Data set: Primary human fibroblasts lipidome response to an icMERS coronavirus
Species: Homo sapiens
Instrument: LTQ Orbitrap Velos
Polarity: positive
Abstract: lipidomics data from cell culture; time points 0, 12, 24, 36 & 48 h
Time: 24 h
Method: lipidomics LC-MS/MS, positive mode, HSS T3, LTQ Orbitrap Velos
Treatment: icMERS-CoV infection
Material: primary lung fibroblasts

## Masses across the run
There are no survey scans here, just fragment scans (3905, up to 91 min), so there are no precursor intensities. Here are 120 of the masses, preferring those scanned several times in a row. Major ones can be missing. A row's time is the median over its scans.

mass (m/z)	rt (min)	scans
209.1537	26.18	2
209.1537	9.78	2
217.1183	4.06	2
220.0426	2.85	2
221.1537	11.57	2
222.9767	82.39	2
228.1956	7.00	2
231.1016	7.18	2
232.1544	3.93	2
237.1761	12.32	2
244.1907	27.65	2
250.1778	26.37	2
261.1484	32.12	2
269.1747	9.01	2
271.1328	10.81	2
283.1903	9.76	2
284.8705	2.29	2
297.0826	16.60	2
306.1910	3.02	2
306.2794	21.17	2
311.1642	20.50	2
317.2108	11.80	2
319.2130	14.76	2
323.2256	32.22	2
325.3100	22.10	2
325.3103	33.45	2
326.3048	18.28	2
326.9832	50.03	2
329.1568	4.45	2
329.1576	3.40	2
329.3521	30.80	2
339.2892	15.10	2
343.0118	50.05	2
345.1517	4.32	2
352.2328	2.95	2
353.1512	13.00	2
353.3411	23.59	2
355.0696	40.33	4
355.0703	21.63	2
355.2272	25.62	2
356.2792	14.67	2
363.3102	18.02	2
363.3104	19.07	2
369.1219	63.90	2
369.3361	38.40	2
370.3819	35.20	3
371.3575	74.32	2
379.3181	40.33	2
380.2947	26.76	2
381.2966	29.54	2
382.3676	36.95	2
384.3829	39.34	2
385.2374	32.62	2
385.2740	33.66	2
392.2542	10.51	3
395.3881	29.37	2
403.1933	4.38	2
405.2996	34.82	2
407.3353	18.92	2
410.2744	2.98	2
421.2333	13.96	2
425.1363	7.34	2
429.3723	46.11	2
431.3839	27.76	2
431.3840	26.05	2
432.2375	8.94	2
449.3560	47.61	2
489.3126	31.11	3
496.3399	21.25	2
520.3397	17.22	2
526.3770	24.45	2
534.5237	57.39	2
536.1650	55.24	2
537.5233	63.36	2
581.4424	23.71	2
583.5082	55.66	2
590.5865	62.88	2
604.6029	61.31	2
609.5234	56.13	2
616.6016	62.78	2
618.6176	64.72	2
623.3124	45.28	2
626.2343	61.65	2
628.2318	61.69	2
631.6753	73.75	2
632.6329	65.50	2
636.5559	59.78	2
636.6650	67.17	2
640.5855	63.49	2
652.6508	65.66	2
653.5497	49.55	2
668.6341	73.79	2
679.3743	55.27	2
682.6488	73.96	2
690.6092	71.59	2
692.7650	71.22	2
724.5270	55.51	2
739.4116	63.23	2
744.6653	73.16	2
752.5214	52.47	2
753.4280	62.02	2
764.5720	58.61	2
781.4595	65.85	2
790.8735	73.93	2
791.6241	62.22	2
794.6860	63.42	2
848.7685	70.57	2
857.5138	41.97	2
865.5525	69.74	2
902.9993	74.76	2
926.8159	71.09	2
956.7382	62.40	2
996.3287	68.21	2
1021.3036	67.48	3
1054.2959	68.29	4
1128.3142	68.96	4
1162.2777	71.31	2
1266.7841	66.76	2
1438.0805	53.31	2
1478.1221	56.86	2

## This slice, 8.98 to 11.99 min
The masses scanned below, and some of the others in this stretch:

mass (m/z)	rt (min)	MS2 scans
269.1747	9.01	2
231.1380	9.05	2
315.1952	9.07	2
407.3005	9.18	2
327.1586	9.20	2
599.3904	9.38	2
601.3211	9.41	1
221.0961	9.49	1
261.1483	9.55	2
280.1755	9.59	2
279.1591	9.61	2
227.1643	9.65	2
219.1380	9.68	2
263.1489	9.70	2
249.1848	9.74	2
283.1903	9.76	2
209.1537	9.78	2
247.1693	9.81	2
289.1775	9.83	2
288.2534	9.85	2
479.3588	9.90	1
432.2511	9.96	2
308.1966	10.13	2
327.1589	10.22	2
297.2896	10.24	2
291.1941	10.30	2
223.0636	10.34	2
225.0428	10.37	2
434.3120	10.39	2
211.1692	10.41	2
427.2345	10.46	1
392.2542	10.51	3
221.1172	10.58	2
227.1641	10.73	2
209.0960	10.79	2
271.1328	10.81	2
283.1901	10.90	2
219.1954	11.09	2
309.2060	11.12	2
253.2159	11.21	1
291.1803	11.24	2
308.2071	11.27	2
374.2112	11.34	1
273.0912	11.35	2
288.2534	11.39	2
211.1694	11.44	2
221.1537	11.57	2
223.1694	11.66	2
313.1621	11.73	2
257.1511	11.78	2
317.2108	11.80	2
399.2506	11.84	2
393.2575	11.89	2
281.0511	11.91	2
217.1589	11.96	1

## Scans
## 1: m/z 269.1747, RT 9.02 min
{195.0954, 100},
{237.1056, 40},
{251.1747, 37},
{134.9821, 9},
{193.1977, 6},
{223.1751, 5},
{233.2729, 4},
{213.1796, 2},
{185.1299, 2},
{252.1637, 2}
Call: The ion is C15H25O4+. This scan alone may not settle the call. Some main peaks are unassigned, so the spectrum may be mixed.

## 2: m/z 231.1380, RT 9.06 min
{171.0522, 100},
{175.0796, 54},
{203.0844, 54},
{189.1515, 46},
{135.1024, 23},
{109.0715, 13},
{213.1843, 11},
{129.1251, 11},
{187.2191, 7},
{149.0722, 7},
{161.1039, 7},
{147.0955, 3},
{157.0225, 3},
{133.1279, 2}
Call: The ion is C15H19O2+. This scan alone may not settle the call. Some main peaks are unassigned, so the spectrum may be mixed.

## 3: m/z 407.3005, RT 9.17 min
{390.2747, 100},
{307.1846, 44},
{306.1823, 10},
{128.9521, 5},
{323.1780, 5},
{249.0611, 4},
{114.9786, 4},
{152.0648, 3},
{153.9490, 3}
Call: Precursor loses NH3 to 390.2747. Peaks explained: 390.2747 C22H36N3O3+, 306.1823 C16H24N3O3+. Ion formula probably C22H39N4O3+.

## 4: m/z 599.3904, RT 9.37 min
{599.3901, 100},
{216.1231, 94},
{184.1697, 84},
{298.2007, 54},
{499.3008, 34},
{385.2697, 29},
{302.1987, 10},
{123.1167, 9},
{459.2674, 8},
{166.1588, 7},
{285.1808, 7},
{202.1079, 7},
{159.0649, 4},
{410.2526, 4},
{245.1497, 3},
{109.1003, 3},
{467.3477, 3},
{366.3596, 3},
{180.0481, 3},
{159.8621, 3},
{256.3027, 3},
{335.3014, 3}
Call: Fragments with one fitting formula: 166.1588 C11H20N+, 123.1167 C9H15+. Ranked ion formulas (unconfirmed): C31H55N2O9+ 0.49. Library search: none.

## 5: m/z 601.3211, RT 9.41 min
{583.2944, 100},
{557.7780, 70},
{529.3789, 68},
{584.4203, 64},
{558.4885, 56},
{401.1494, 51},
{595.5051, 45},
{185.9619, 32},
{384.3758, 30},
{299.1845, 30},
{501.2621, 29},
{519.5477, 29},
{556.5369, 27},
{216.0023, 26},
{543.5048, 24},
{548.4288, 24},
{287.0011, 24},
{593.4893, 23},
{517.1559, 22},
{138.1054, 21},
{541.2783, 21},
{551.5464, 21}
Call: The ion is C30H49O12+. This scan alone may not settle the call. Some main peaks are unassigned, so the spectrum may be mixed.

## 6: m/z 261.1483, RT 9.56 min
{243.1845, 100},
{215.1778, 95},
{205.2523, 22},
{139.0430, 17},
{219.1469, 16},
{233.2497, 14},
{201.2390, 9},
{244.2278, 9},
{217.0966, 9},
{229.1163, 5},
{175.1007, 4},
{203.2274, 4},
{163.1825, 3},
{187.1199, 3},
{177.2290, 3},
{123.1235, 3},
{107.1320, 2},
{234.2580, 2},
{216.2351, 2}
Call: The ion is C16H21O3+. This scan alone may not settle the call. Some main peaks are unassigned, so the spectrum may be mixed.

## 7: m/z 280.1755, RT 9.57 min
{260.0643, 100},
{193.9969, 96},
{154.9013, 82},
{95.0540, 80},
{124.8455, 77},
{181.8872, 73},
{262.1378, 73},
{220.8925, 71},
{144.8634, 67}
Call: Ion formula probably C12H26NO6+. This ion alone may not settle the call.

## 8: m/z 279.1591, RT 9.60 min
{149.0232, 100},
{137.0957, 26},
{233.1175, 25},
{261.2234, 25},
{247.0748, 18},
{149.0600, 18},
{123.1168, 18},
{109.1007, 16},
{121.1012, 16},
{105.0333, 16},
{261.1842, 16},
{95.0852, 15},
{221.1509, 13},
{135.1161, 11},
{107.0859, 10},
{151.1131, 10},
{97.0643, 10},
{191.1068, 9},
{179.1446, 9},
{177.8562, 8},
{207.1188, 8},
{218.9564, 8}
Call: Precursor loses C2H6O to 233.1175. Assigned ions: 149.0232 C8H5O3+, 137.0957 C9H13O+. Ion C16H23O4+, likely [M+H]+ of C16H22O4; structure open.
Ranked candidates for C16H22O4 [M+H]+: 0.10 Dibutyl phthalate, CCCCOC(=O)c1ccccc1C(=O)OCCCC; 0.04 Octyl hydrogen phthalate, CCCCCCCCOC(=O)c1ccccc1C(=O)O; 0.86 other

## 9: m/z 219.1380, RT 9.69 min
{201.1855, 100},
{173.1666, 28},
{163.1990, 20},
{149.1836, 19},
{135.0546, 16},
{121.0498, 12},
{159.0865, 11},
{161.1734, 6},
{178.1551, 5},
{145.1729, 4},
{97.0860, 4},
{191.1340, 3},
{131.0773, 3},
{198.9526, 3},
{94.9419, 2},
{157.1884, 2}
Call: The ion is C14H19O2+. This scan alone may not settle the call. Some main peaks are unassigned, so the spectrum may be mixed.

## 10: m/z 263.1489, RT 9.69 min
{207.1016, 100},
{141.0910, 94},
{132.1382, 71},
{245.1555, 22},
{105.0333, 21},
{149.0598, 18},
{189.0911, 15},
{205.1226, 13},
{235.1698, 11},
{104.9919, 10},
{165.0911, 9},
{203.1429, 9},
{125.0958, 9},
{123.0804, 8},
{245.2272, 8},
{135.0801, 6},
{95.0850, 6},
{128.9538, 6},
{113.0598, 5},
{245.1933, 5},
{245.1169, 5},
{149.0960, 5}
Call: Ion formula probably C12H23O6+. This ion alone may not settle the call.

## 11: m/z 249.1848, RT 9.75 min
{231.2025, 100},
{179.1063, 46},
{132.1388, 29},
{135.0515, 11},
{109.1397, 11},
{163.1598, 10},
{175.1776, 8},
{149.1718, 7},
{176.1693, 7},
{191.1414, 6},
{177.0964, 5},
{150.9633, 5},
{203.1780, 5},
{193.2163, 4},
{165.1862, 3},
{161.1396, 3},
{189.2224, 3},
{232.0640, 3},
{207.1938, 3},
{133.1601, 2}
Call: The ion is C16H25O2+. This scan alone may not settle the call. Some main peaks are unassigned, so the spectrum may be mixed.

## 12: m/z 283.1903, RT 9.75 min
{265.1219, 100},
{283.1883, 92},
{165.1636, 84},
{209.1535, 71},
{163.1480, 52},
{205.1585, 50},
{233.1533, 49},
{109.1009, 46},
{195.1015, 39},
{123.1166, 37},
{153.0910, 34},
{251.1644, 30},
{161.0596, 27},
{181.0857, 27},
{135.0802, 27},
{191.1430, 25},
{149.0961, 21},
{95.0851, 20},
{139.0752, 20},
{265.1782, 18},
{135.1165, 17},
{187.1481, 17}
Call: Precursor loses CH4O to 251.1644. Fragments with one fitting formula: 165.1636 C12H21+, 163.1480 C12H19+, 135.0802 C9H11O+, 123.1166 C9H15+, 109.1009 C8H13+. No confident formula. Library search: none.

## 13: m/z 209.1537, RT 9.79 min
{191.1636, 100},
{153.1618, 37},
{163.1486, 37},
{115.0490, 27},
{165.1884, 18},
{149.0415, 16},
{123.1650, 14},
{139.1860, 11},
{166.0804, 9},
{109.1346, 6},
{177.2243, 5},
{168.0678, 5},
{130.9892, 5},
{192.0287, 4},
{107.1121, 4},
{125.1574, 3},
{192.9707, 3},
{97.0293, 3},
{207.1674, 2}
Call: Precursor loses CH2O2 to 163.1486. The ion is C13H21O2+. This scan alone may not settle the call. Some main peaks are unassigned, so the spectrum may be mixed.

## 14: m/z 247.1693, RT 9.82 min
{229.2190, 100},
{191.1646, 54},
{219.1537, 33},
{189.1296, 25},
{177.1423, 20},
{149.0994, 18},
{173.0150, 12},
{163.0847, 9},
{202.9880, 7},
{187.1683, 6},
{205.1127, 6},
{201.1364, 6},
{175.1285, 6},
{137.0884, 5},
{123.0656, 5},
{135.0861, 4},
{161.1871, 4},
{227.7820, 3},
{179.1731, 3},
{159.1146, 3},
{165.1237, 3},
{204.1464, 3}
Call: The ion is C16H23O2+. This scan alone may not settle the call. Some main peaks are unassigned, so the spectrum may be mixed.

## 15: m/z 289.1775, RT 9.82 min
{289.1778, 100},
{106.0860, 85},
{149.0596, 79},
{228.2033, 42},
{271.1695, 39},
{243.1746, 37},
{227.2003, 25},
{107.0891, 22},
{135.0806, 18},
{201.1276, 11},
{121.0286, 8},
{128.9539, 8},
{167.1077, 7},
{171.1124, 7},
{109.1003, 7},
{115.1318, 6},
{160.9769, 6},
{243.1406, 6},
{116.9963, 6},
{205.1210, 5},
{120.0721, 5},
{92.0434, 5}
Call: Fragments with one fitting formula: 135.0806 C9H11O+, 106.0860 C4H12NO2+. No confident formula. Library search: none.

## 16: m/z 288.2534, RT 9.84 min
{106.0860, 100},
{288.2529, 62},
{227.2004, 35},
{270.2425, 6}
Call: Peaks explained: 270.2425 C16H32NO2+, 227.2004 C14H27O2+, 106.0860 C4H12NO2+. Tentatively Lauryl diethanolamide, CCCCCCCCCCCC(=O)N(CCO)CCO or a related isomer (C16H33NO3, [M+H]+).

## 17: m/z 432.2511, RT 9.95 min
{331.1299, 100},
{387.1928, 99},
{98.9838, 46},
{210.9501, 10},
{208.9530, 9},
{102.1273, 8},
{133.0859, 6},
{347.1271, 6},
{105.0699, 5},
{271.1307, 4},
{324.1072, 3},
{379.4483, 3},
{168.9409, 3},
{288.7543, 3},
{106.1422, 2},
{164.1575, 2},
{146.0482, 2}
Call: Precursor loses C2H7N to 387.1928. Fragments with one fitting formula: 133.0859 C6H13O3+, 105.0699 C8H9+, 102.1273 C6H16N+. Ranked ion formulas (unconfirmed): C21H39NO6P+ 0.45. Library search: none.

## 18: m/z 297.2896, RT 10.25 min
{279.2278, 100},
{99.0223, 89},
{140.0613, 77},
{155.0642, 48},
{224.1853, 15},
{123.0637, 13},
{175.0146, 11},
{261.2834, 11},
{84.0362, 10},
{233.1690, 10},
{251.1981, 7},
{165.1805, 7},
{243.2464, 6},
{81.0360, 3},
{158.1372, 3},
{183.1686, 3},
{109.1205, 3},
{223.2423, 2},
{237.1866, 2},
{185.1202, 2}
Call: The ion is C18H37N2O+. This scan alone may not settle the call. Some main peaks are unassigned, so the spectrum may be mixed.

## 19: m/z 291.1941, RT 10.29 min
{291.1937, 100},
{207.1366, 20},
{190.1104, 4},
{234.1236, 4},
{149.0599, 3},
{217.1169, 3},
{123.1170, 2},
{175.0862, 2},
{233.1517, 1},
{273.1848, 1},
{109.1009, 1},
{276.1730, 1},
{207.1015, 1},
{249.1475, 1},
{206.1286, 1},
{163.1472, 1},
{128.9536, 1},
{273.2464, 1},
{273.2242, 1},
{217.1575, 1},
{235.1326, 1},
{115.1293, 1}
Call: Fragments with one fitting formula: 123.1170 C9H15+, 109.1009 C8H13+. No confident formula. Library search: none.

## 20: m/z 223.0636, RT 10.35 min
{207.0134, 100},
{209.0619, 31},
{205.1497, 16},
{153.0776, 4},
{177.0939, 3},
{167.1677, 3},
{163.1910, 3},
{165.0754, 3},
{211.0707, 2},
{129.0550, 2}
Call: Reads as siloxane background ion. This scan alone may not settle the call.

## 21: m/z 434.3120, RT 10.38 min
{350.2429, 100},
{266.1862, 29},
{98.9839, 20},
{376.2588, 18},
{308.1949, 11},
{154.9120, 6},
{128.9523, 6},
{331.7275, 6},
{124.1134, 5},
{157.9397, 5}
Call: No confident formula. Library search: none.

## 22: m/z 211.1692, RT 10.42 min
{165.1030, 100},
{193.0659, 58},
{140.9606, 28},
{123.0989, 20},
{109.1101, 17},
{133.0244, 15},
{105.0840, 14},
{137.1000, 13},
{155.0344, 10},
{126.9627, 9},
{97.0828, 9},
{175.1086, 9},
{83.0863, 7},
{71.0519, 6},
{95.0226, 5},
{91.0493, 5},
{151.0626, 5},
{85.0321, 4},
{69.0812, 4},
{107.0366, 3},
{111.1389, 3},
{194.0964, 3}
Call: The ion is C13H23O2+. This scan alone may not settle the call. Some main peaks are unassigned, so the spectrum may be mixed.

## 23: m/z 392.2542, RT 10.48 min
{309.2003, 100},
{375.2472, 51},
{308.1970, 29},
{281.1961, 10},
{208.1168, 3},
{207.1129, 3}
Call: The ion is C21H34N3O4+. This scan alone may not settle the call. Some main peaks are unassigned, so the spectrum may be mixed.

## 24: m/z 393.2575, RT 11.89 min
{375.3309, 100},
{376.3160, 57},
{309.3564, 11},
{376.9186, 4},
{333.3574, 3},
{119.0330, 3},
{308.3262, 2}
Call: Ion formula probably C21H34N3O4+. The selected precursor is its M+1 isotope peak.

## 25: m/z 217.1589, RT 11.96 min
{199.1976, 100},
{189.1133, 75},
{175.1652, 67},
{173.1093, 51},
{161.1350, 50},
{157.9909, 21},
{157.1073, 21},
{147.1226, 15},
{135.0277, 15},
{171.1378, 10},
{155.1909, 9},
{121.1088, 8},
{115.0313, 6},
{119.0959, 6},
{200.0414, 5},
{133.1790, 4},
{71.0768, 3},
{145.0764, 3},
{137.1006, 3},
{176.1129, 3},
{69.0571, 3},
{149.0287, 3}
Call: The ion is C15H21O+. This scan alone may not settle the call. Some main peaks are unassigned, so the spectrum may be mixed.

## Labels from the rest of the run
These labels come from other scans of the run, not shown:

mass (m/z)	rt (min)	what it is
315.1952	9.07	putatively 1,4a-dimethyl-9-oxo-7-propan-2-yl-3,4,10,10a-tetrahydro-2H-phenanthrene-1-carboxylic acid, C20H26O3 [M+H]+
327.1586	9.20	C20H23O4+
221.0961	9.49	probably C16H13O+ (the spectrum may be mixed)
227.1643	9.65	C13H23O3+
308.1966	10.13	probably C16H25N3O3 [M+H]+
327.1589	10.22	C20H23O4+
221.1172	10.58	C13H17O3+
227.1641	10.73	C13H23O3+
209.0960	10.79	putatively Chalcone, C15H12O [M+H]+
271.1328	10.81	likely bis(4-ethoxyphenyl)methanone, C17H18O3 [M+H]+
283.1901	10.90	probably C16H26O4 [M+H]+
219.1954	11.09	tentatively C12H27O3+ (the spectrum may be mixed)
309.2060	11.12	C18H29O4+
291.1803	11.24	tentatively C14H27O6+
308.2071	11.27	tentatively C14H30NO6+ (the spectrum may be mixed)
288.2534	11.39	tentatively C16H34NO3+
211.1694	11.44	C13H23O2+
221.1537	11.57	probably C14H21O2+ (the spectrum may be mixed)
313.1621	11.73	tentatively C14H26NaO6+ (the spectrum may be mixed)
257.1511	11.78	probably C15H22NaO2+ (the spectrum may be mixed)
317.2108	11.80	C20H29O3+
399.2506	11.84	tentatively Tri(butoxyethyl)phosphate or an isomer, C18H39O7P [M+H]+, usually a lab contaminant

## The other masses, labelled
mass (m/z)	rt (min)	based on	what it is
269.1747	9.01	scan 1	probably C15H25O4+ (the spectrum may be mixed)
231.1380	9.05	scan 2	probably C15H19O2+ (the spectrum may be mixed)
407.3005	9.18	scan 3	tentatively C22H39N4O3+
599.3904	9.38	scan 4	unknown
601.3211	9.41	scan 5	probably C30H49O12+ (the spectrum may be mixed)
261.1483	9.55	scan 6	probably C16H21O3+ (the spectrum may be mixed)
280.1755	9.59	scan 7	tentatively C12H26NO6+
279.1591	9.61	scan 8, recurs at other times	probably C16H22O4 [M+H]+ (perhaps background, or a peak's tail)
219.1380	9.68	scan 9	probably C14H19O2+ (the spectrum may be mixed)
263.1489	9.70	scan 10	tentatively C12H23O6+
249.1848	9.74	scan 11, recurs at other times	probably C16H25O2+ (the spectrum may be mixed) (perhaps background, or a peak's tail)
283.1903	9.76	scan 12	unknown
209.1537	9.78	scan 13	probably C13H21O2+ (the spectrum may be mixed)
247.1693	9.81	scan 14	probably C16H23O2+ (the spectrum may be mixed)
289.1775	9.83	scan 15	unknown
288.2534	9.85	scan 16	tentatively Lauryl diethanolamide or an isomer, C16H33NO3 [M+H]+, usually a lab contaminant
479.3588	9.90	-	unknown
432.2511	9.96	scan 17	unknown
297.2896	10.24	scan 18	probably C18H37N2O+ (the spectrum may be mixed)
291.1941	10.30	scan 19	unknown
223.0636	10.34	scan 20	probably a siloxane background ion
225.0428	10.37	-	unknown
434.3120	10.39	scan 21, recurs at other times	unknown (perhaps background, or a peak's tail)
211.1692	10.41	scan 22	probably C13H23O2+ (the spectrum may be mixed)
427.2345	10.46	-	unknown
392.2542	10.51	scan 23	probably C21H34N3O4+ (the spectrum may be mixed)
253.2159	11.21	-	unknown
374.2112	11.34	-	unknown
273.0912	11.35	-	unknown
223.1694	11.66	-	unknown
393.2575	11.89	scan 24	perhaps an isotope peak of C21H34N3O4+
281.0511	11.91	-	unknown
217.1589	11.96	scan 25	probably C15H21O+ (the spectrum may be mixed)